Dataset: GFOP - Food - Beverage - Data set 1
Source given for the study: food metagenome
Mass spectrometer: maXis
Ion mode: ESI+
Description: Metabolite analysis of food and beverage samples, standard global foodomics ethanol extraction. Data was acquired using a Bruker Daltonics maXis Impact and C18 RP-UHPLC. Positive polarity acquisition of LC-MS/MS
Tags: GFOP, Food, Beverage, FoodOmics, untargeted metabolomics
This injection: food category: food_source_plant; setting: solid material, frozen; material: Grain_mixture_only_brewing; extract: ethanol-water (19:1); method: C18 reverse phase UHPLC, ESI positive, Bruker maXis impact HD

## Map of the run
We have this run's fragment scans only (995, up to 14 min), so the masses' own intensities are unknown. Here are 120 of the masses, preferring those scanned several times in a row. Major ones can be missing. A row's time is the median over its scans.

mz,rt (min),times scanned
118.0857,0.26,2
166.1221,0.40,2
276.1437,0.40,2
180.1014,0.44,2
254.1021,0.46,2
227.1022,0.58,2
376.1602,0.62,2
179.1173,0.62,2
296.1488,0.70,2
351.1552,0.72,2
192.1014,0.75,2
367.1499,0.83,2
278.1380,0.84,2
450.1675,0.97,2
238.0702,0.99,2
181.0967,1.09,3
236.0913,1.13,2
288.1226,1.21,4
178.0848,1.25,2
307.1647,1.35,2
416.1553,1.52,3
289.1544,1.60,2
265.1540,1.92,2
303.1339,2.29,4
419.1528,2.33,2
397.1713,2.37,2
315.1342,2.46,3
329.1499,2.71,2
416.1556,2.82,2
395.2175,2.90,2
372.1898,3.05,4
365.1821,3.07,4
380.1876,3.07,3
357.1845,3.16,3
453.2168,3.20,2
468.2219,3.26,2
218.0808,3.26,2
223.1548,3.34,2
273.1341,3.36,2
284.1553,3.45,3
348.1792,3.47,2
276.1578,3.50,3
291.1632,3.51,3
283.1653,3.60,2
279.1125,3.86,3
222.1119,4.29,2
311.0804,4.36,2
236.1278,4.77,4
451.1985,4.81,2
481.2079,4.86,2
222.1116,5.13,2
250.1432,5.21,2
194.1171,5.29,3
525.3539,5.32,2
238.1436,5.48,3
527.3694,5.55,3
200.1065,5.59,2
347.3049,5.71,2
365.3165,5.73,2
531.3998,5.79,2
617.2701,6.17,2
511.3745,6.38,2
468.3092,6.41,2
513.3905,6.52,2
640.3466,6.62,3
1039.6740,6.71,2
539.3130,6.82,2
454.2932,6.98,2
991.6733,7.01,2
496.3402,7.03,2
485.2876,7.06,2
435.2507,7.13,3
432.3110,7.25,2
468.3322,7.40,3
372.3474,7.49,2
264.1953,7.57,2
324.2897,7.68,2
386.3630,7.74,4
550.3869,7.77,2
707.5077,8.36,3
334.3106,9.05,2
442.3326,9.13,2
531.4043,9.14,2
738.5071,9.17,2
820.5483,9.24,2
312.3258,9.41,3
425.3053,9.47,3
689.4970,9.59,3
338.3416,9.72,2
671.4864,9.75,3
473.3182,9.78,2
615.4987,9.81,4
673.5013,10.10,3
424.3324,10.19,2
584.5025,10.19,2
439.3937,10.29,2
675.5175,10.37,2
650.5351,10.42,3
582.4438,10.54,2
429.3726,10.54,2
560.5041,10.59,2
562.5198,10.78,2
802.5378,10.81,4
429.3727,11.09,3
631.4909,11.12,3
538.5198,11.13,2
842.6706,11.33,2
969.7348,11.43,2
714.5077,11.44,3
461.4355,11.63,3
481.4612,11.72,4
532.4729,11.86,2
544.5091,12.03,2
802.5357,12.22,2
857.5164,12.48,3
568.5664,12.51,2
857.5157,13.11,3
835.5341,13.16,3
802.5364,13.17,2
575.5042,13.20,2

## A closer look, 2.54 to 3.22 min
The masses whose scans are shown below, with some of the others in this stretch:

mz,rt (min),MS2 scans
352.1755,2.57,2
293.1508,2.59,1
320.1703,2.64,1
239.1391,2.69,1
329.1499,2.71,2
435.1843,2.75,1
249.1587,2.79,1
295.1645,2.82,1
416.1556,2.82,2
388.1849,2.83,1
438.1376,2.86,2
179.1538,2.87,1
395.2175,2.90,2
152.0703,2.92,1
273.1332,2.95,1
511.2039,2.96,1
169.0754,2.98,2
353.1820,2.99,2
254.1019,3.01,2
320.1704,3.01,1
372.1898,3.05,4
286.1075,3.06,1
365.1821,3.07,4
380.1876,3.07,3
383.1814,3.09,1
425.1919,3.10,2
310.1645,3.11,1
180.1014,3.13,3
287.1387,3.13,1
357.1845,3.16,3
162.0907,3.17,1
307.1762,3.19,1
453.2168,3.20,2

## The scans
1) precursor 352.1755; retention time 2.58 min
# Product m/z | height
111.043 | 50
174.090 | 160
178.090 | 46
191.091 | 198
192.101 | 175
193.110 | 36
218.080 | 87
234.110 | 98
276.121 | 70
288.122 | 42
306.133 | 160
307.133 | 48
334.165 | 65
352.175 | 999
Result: Neutral losses: H2O to 334.165, C2H6O to 306.133.

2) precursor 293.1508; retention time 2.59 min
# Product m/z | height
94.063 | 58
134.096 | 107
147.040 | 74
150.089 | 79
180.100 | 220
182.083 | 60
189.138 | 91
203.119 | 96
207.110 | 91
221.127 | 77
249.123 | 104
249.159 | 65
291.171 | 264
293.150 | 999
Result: By mass alone: 134.096 C9H12N+.

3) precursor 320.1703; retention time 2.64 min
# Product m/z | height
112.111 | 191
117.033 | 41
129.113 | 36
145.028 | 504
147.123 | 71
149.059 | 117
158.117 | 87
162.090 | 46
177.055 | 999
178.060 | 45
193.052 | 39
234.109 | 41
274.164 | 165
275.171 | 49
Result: Neutral losses: CH2O2 to 274.164. By mass alone: 158.117 C8H16NO2+, 147.123 C5H15N4O+.

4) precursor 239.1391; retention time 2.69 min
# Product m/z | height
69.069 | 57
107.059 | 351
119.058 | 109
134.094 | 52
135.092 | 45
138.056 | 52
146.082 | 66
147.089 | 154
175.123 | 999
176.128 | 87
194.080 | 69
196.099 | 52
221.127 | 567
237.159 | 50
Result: C12H19N2O3+; most likely C12H18N2O3 as [M+H]+. No structure assigned. Class: Carboxylic acids and derivatives.
Peak assignments: 221.127 = C12H17N2O2+; 194.080 = C10H12NO3+; 175.123 = C11H15N2+; 135.092 = C8H11N2+; 107.059 = C6H7N2+; 69.069 = C5H9+

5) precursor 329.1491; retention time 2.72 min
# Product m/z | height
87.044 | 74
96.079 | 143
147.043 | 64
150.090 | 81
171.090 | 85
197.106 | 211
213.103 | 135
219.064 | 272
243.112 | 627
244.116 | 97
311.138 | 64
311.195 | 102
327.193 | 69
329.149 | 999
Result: C18H21N2O4+; most likely C18H20N2O4 as [M+H]+. No structure assigned.
Peak assignments: 329.149 = precursor; 311.138 = C18H19N2O3+; 243.112 = C14H15N2O2+; 219.064 = C12H11O4+; 197.106 = C13H13N2+; 87.044 = C4H7O2+

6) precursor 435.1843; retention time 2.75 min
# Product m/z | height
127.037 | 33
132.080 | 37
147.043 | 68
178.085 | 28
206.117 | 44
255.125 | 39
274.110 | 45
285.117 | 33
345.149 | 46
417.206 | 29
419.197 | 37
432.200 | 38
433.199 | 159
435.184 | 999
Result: Tentative composition C17H32NaO11+. This ion alone may not settle the call.

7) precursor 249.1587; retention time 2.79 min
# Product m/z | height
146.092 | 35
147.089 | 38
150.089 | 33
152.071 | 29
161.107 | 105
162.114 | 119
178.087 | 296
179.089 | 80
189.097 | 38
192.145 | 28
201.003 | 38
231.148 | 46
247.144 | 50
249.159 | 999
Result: Formula candidates: C14H21N2O2+ 0.90. The first would be C14H20N2O2 as [M+H]+. Under C14H21N2O2+: fragments: 231.148 C14H19N2O+, 178.087 C10H12NO2+, 161.107 C10H13N2+. Neutral losses: H2O to 231.148.

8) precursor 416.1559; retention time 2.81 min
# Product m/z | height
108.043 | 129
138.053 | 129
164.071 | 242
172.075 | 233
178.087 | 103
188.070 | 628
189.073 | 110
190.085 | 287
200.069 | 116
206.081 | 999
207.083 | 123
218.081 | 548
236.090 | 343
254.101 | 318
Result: C18H26NO10+; most likely C18H25NO10 as [M+H]+. No structure assigned. Class: Organooxygen compounds.
Peak assignments: 254.101 = C12H16NO5+; 236.090 = C12H14NO4+; 218.081 = C12H12NO3+; 206.081 = C11H12NO3+; 200.069 = C12H10NO2+; 190.085 = C11H12NO2+; 188.070 = C11H10NO2+; 172.075 = C11H10NO+; 164.071 = C9H10NO2+; 108.043 = C6H6NO+

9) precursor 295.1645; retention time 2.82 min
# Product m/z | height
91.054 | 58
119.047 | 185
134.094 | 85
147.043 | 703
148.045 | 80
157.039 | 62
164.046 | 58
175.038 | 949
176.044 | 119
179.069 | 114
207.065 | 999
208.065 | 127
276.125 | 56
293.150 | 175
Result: Likely Sinapoylputrescine, COc1cc(C=CC(=O)NCCCCN)cc(OC)c1O (C15H22N2O4, [M+H]+).
Peak assignments: 207.065 = C11H11O4+ (*C(=O)C=Cc1cc(OC)c(O)c(OC)c1); 179.069 = C10H11O3+ (*C=Cc1cc(OC)c(O)c(OC)c1); 157.039 = C9H5N2O+; 147.043 = C9H7O2+ coumaroyl acylium; 91.054 = C7H7+ benzyl/tropylium
Chance of each structure for C15H22N2O4 [M+H]+: 0.77 Sinapoylputrescine, COc1cc(C=CC(=O)NCCCCN)cc(OC)c1O; 0.23 not listed

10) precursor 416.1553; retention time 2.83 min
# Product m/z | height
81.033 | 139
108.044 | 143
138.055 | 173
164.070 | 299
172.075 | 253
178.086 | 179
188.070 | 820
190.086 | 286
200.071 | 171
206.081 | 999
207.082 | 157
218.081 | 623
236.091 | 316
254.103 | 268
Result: C18H26NO10+; most likely C18H25NO10 as [M+H]+. No structure assigned. Class: Organooxygen compounds.
Peak assignments: 254.103 = C12H16NO5+; 236.091 = C12H14NO4+; 218.081 = C12H12NO3+; 206.081 = C11H12NO3+; 200.071 = C12H10NO2+; 190.086 = C11H12NO2+; 188.070 = C11H10NO2+; 178.086 = C10H12NO2+; 172.075 = C11H10NO+; 164.070 = C9H10NO2+; 138.055 = C7H8NO2+; 108.044 = C6H6NO+; 81.033 = C5H5O+

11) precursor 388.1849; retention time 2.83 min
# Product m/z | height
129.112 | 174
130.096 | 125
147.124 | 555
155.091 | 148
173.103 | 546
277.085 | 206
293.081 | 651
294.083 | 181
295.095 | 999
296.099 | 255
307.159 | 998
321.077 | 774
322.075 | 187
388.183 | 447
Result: Composition C18H27N3NaO5+; not identified further. This ion alone may not settle the call. Much of the strong signal is not assigned to this ion.

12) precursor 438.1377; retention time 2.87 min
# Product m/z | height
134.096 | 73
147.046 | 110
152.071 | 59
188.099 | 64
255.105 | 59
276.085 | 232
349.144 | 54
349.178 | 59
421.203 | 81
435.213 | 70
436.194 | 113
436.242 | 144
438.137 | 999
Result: Appears at about the same time as scan 8, and the two masses fit one molecule, C18H25NO10, as [M+H]+ there and [M+Na]+ here. That would make the ion C18H25NNaO10+.

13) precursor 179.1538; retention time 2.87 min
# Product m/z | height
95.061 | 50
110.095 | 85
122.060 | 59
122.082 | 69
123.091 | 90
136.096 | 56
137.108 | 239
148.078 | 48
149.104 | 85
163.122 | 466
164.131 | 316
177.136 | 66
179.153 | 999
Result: C11H19N2+; most likely C11H18N2 as [M+H]+. No structure assigned.
Peak assignments: 179.153 = precursor; 164.131 = C10H16N2+•; 163.122 = C10H15N2+; 123.091 = C7H11N2+; 110.095 = C7H12N+
Chance of each structure for C11H18N2 [M+H]+: 0.29 5-methyl-2,3-dipropylpyrazine, CCCc1ncc(C)nc1CCC; 0.17 Cc1cnc(C)c(CCC(C)C)n1; 0.03 3,5-dimethyl-2-(3-methylbutyl)pyrazine, Cc1cnc(CCC(C)C)c(C)n1; 0.51 not listed

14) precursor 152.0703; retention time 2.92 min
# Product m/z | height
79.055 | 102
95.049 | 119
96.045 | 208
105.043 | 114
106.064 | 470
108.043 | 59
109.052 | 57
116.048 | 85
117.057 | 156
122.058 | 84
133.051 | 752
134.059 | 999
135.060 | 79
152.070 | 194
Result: Composition C8H10NO2+; not identified further.
Peak assignments: 152.070 = precursor; 134.059 = C8H8NO+; 133.051 = C8H7NO+•; 117.057 = C8H7N+•; 116.048 = C8H6N+; 108.043 = C6H6NO+; 106.064 = C7H8N+; 95.049 = C6H7O+; 79.055 = C6H7+

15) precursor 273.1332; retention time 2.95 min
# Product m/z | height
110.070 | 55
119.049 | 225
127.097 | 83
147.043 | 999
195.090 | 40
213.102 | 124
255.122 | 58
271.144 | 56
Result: C14H17N4O2+; most likely C14H16N4O2 as [M+H]+. No structure assigned. Class: Cinnamic acids and derivatives.
Peak assignments: 213.102 = C13H13N2O+; 147.043 = C9H7O2+; 127.097 = C5H11N4+; 119.049 = C8H7O+; 110.070 = C5H8N3+

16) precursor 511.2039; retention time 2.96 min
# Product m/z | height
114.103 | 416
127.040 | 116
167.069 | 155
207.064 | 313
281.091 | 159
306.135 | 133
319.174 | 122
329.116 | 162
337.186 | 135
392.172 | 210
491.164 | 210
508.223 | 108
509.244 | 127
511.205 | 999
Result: Unknown.

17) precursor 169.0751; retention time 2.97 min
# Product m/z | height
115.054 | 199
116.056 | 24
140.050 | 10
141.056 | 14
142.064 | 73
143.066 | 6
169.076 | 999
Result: Tentatively Norharman, c1ccc2c(c1)[nH]c1cnccc12 (C11H8N2, [M+H]+). Class: Indoles and derivatives.
Peak assignments: 169.076 = precursor; 142.064 = C10H8N+; 115.054 = C9H7+
Chance of each structure for C11H8N2 [M+H]+: 0.58 Norharman, c1ccc2c(c1)[nH]c1cnccc12; 0.05 5-Carboline, c1ccc2c(c1)[nH]c1ccncc12; 0.37 not listed

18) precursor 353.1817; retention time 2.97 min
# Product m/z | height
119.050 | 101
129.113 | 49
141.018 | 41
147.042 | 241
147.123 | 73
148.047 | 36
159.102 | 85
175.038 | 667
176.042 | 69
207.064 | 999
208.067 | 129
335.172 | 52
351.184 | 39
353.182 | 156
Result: C16H25N4O5+; most likely C16H24N4O5 as [M+H]+. No structure assigned. Class: Cinnamic acids and derivatives.
Peak assignments: 353.182 = precursor; 335.172 = C16H23N4O4+; 207.064 = C11H11O4+; 175.038 = C10H7O3+; 159.102 = C8H15O3+; 147.123 = C5H15N4O+; 147.042 = C7H5N3O+•; 141.018 = C6H5O4+; 129.113 = C5H13N4+
Chance of each structure for C16H24N4O5 [M+H]+: 0.15 COc1cc(C=CC(=O)NCCC(O)CN=C(N)N)cc(OC)c1O (in silico); 0.03 COc1cc(C=CC(=O)NCC(O)CCN=C(N)N)cc(OC)c1O (in silico); 0.82 not listed

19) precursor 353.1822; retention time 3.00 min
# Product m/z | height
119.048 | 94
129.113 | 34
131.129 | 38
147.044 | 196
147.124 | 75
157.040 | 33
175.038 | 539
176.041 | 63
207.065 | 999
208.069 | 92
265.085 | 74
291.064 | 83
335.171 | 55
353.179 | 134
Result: C16H25N4O5+; most likely C16H24N4O5 as [M+H]+. No structure assigned. Class: Cinnamic acids and derivatives.
Peak assignments: 353.179 = precursor; 335.171 = C16H23N4O4+; 207.065 = C11H11O4+; 175.038 = C10H7O3+; 147.124 = C5H15N4O+; 147.044 = C9H7O2+
Chance of each structure for C16H24N4O5 [M+H]+: 0.15 COc1cc(C=CC(=O)NCCC(O)CN=C(N)N)cc(OC)c1O (in silico); 0.03 COc1cc(C=CC(=O)NCC(O)CCN=C(N)N)cc(OC)c1O (in silico); 0.82 not listed

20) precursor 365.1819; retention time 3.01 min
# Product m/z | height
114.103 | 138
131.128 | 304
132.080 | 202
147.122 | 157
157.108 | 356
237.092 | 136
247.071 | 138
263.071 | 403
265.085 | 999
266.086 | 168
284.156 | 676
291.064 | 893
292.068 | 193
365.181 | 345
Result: By mass alone: 157.108 C6H13N4O+, 132.080 C9H10N+, 131.128 C5H15N4+.

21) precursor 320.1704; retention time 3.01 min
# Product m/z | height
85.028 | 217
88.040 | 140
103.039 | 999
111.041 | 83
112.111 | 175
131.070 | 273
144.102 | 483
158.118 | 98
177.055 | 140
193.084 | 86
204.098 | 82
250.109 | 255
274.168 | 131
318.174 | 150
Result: C14H26NO7+; most likely C14H25NO7 as [M+H]+. No structure assigned.
Peak assignments: 158.118 = C8H16NO2+; 144.102 = C7H14NO2+; 131.070 = C6H11O3+; 112.111 = C7H14N+; 103.039 = C4H7O3+; 85.028 = C4H5O2+

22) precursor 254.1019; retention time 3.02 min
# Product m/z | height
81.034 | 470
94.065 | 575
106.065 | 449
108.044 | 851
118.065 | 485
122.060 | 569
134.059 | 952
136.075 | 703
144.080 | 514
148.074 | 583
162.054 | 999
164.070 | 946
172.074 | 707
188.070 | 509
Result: [M+H]+ of C12H15NO5; a weak lead is O=Cc1ccc2n1CC1(CC(O)C(CO)O1)OC2 or something close to it.
Peak assignments: 188.070 = C11H10NO2+; 172.074 = C11H10NO+; 164.070 = C9H10NO2+; 162.054 = C9H8NO2+; 144.080 = C10H10N+; 136.075 = C8H10NO+; 134.059 = C8H8NO+; 122.060 = C7H8NO+; 118.065 = C8H8N+; 108.044 = C6H6NO+; 106.065 = C7H8N+; 94.065 = C6H8N+; 81.034 = C5H5O+
Chance of each structure for C12H15NO5 [M+H]+: 0.15 O=Cc1ccc2n1CC1(CC(O)C(CO)O1)OC2; 0.11 O=Cc1ccc2n1CC1(CC(O)C(O)CO1)OC2; 0.06 O=Cc1ccc2n1CC1(CC2)OC(O)C(CO)O1; 0.68 not listed

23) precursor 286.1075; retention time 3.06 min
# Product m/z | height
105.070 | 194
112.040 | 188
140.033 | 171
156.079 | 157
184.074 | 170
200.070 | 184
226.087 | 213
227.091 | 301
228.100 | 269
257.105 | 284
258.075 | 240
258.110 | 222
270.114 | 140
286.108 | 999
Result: Neutral losses: C2H4 to 258.075, C2H4O2 to 226.087. By mass alone: 112.040 C5H6NO2+, 105.070 C8H9+.

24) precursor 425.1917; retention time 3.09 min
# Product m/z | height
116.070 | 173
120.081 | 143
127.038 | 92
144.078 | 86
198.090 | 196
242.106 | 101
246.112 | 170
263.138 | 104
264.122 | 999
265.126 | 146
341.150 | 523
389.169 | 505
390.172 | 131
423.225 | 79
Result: C20H29N2O8+; most likely C20H28N2O8 as [M+H]+. No structure assigned. Class: Carboxylic acids and derivatives.
Peak assignments: 389.169 = C20H25N2O6+; 341.150 = C19H21N2O4+; 264.122 = C14H18NO4+; 263.138 = C14H19N2O3+; 246.112 = C14H16NO3+; 198.090 = C13H12NO+; 127.038 = C6H7O3+; 120.081 = C8H10N+; 116.070 = C5H10NO2+
Chance of each structure for C20H28N2O8 [M+H]+: 0.19 O=C(CNC(Cc1ccccc1)C(=O)N1CCCC1C(=O)O)C(O)C(O)C(O)CO (in silico); 0.04 O=C(O)C1CCCN1C(=O)C(Cc1ccccc1)NCC1(O)OC(CO)C(O)C1O (in silico); 0.77 not listed

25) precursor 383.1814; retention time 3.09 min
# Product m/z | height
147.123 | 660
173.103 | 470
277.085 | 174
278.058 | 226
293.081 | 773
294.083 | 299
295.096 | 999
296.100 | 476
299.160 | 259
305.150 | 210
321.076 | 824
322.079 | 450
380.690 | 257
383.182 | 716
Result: By mass alone: 147.123 C5H15N4O+.

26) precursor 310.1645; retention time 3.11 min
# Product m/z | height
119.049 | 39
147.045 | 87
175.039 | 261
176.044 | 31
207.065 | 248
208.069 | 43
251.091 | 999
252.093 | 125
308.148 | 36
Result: Level 2: Sinapine | C16H24NO5 | [M]+ | COc1cc(C=CC(=O)OCC[N+](C)(C)C)cc(OC)c1O. Belongs to Cinnamic acids and derivatives.
Peak assignments: 251.091 = C13H15O5+ (*CCOC(=O)C=Cc1cc(OC)c(O)c(OC)c1); 207.065 = C11H11O4+ (*C(=O)C=Cc1cc(OC)c(O)c(OC)c1); 119.049 = C8H7O+

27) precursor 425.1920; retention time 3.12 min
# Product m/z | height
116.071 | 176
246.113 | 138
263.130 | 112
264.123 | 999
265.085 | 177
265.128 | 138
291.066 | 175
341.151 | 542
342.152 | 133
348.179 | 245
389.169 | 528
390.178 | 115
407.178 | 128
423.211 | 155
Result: C20H29N2O8+; most likely C20H28N2O8 as [M+H]+. No structure assigned. Class: Carboxylic acids and derivatives.
Peak assignments: 407.178 = C20H27N2O7+; 390.178 = C20H26N2O6+•; 389.169 = C20H25N2O6+; 348.179 = C19H26NO5+; 265.085 = C17H13O3+; 264.123 = C14H18NO4+; 263.130 = C18H17NO+•; 246.113 = C14H16NO3+; 116.071 = C5H10NO2+
Chance of each structure for C20H28N2O8 [M+H]+: 0.19 O=C(CNC(Cc1ccccc1)C(=O)N1CCCC1C(=O)O)C(O)C(O)C(O)CO (in silico); 0.04 O=C(O)C1CCCN1C(=O)C(Cc1ccccc1)NCC1(O)OC(CO)C(O)C1O (in silico); 0.77 not listed

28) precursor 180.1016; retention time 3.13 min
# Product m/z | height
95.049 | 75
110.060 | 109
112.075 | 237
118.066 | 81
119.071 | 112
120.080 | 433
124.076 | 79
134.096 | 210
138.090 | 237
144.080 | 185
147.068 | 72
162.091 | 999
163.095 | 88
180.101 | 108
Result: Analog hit: 5-acetyl-2,6-dimethyl-2,3-dihydro-1H-pyridin-4-one | CC(=O)C1=C(C)NC(C)CC1=O | [M+H]+ | delta +12.0000 | +C. Formula C10H13NO2, [M+H]+. The scaffold is a hypothesis.
Peak assignments: 180.101 = precursor; 162.091 = C10H12NO+; 144.080 = C10H10N+; 138.090 = C8H12NO+; 134.096 = C9H12N+; 120.080 = C8H10N+; 118.066 = C8H8N+; 95.049 = C6H7O+

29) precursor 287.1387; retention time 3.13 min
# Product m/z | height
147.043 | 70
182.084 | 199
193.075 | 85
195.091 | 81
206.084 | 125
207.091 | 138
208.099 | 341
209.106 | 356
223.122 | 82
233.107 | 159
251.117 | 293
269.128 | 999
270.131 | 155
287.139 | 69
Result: C16H19N2O3+; most likely C16H18N2O3 as [M+H]+. No structure assigned. Class: Harmala alkaloids.
Peak assignments: 287.139 = precursor; 269.128 = C16H17N2O2+; 251.117 = C16H15N2O+; 233.107 = C16H13N2+; 223.122 = C15H15N2+; 209.106 = C14H13N2+; 208.099 = C14H12N2+•; 207.091 = C14H11N2+; 206.084 = C14H10N2+•; 195.091 = C13H11N2+; 193.075 = C13H9N2+; 182.084 = C12H10N2+•; 147.043 = C9H7O2+
Chance of each structure for C16H18N2O3 [M+H]+: 0.07 5-(9H-pyrido[3,4-b]indol-1-yl)pentane-1,2,5-triol, OCC(O)CCC(O)c1nccc2c1[nH]c1ccccc12 (in silico); 0.05 CC(C(O)CO)C(O)c1nccc2c1[nH]c1ccccc12 (in silico); 0.03 OCC(O)C(O)CCc1nccc2c1[nH]c1ccccc12 (in silico); 0.85 not listed

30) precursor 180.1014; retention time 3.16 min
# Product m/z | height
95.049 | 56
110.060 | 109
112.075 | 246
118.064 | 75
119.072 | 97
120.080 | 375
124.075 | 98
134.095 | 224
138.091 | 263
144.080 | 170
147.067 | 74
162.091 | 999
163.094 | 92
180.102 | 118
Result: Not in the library, but it fragments like 5-acetyl-2,6-dimethyl-2,3-dihydro-1H-pyridin-4-one (CC(=O)C1=C(C)NC(C)CC1=O) offset by +12.0000 = +C. That gives C10H13NO2 ([M+H]+). The formula is firmer than the structure.
Peak assignments: 180.102 = precursor; 162.091 = C10H12NO+; 144.080 = C10H10N+; 138.091 = C8H12NO+; 134.095 = C9H12N+; 120.080 = C8H10N+; 118.064 = C8H8N+; 95.049 = C6H7O+

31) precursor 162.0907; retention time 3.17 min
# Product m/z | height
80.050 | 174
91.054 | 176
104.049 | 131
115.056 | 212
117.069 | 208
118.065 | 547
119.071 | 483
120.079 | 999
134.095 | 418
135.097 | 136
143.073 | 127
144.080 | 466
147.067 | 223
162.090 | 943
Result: Appears at about the same time as scan 28, and the two masses fit one molecule, C10H13NO2, as [M+H]+ there and [M+H-H2O]+ here. The ion is then C10H12NO+.
Peak assignments: 162.090 = precursor; 147.067 = C9H9NO+•; 144.080 = C10H10N+; 143.073 = C10H9N+•; 134.095 = C9H12N+; 120.079 = C8H10N+; 118.065 = C8H8N+; 117.069 = C9H9+; 104.049 = C7H6N+; 91.054 = C7H7+

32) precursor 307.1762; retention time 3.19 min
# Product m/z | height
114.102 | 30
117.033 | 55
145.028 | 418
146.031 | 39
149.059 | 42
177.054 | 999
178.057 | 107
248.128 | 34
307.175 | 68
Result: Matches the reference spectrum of Feruloyl agmatine. Formula C15H22N4O3, ion [M+H]+, structure c1(OC)cc(C=CC(=O)NCCCCN=C(N)N)ccc1O. (Phenylpropanoids and polyketides > Cinnamic acids and derivatives).
Peak assignments: 307.175 = precursor; 248.128 = C14H18NO3+ (*CCCCNC(=O)C=Cc1ccc(O)c(OC)c1); 177.054 = C10H9O3+ feruloyl acylium; 149.059 = C9H9O2+ (*C=Cc1ccc(O)c(OC)c1); 145.028 = C9H5O2+; 117.033 = C8H5O+; 114.102 = C5H12N3+ (*CCCCN=C(N)N)

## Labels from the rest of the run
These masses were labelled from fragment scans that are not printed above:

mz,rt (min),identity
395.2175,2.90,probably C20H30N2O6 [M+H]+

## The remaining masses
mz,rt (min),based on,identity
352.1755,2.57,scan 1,not assigned
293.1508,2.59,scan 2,not assigned
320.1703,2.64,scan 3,not assigned
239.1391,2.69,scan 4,probably C12H18N2O3 [M+H]+
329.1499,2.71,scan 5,probably C18H20N2O4 [M+H]+
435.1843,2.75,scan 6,tentatively C17H32NaO11+
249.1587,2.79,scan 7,not assigned
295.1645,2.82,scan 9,"likely Sinapoylputrescine, C15H22N2O4 [M+H]+"
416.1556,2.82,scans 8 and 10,probably C18H25NO10 [M+H]+
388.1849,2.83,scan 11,probably C18H27N3NaO5+ (the spectrum may be mixed)
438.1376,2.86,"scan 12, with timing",probably [M+Na]+ of the molecule that gives 416.1556 (C18H25NO10)
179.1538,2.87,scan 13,probably C11H18N2 [M+H]+
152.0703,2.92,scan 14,C8H10NO2+
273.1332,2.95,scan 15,probably C14H16N4O2 [M+H]+
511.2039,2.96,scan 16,not assigned
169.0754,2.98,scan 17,"tentatively Norharman, C11H8N2 [M+H]+"
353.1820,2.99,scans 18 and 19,probably C16H24N4O5 [M+H]+
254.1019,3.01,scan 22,"tentatively O=Cc1ccc2n1CC1(CC(O)C(CO)O1)OC2 or an isomer, C12H15NO5 [M+H]+"
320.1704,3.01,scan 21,probably C14H25NO7 [M+H]+
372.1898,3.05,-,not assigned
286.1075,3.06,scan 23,not assigned
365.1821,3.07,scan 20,not assigned
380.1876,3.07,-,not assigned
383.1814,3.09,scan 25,not assigned
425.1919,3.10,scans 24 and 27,probably C20H28N2O8 [M+H]+
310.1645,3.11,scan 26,"putatively Sinapine, C16H24NO5 [M]+"
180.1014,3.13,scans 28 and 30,probably C10H13NO2 [M+H]+
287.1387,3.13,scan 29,probably C16H18N2O3 [M+H]+
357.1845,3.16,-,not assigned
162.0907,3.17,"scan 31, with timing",probably [M+H-H2O]+ of the molecule that gives 180.1014 (C10H13NO2)
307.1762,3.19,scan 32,"putatively Feruloyl agmatine, C15H22N4O3 [M+H]+"
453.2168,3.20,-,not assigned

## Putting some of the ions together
- At 2.82 min, 2 masses probably come from one molecule, C18H25NO10: 416.1556 [M+H]+ and 438.1376 [M+Na]+.
- At 3.13 min, 2 masses probably come from one molecule, C10H13NO2: 180.1014 [M+H]+ and 162.0907 [M+H-H2O]+.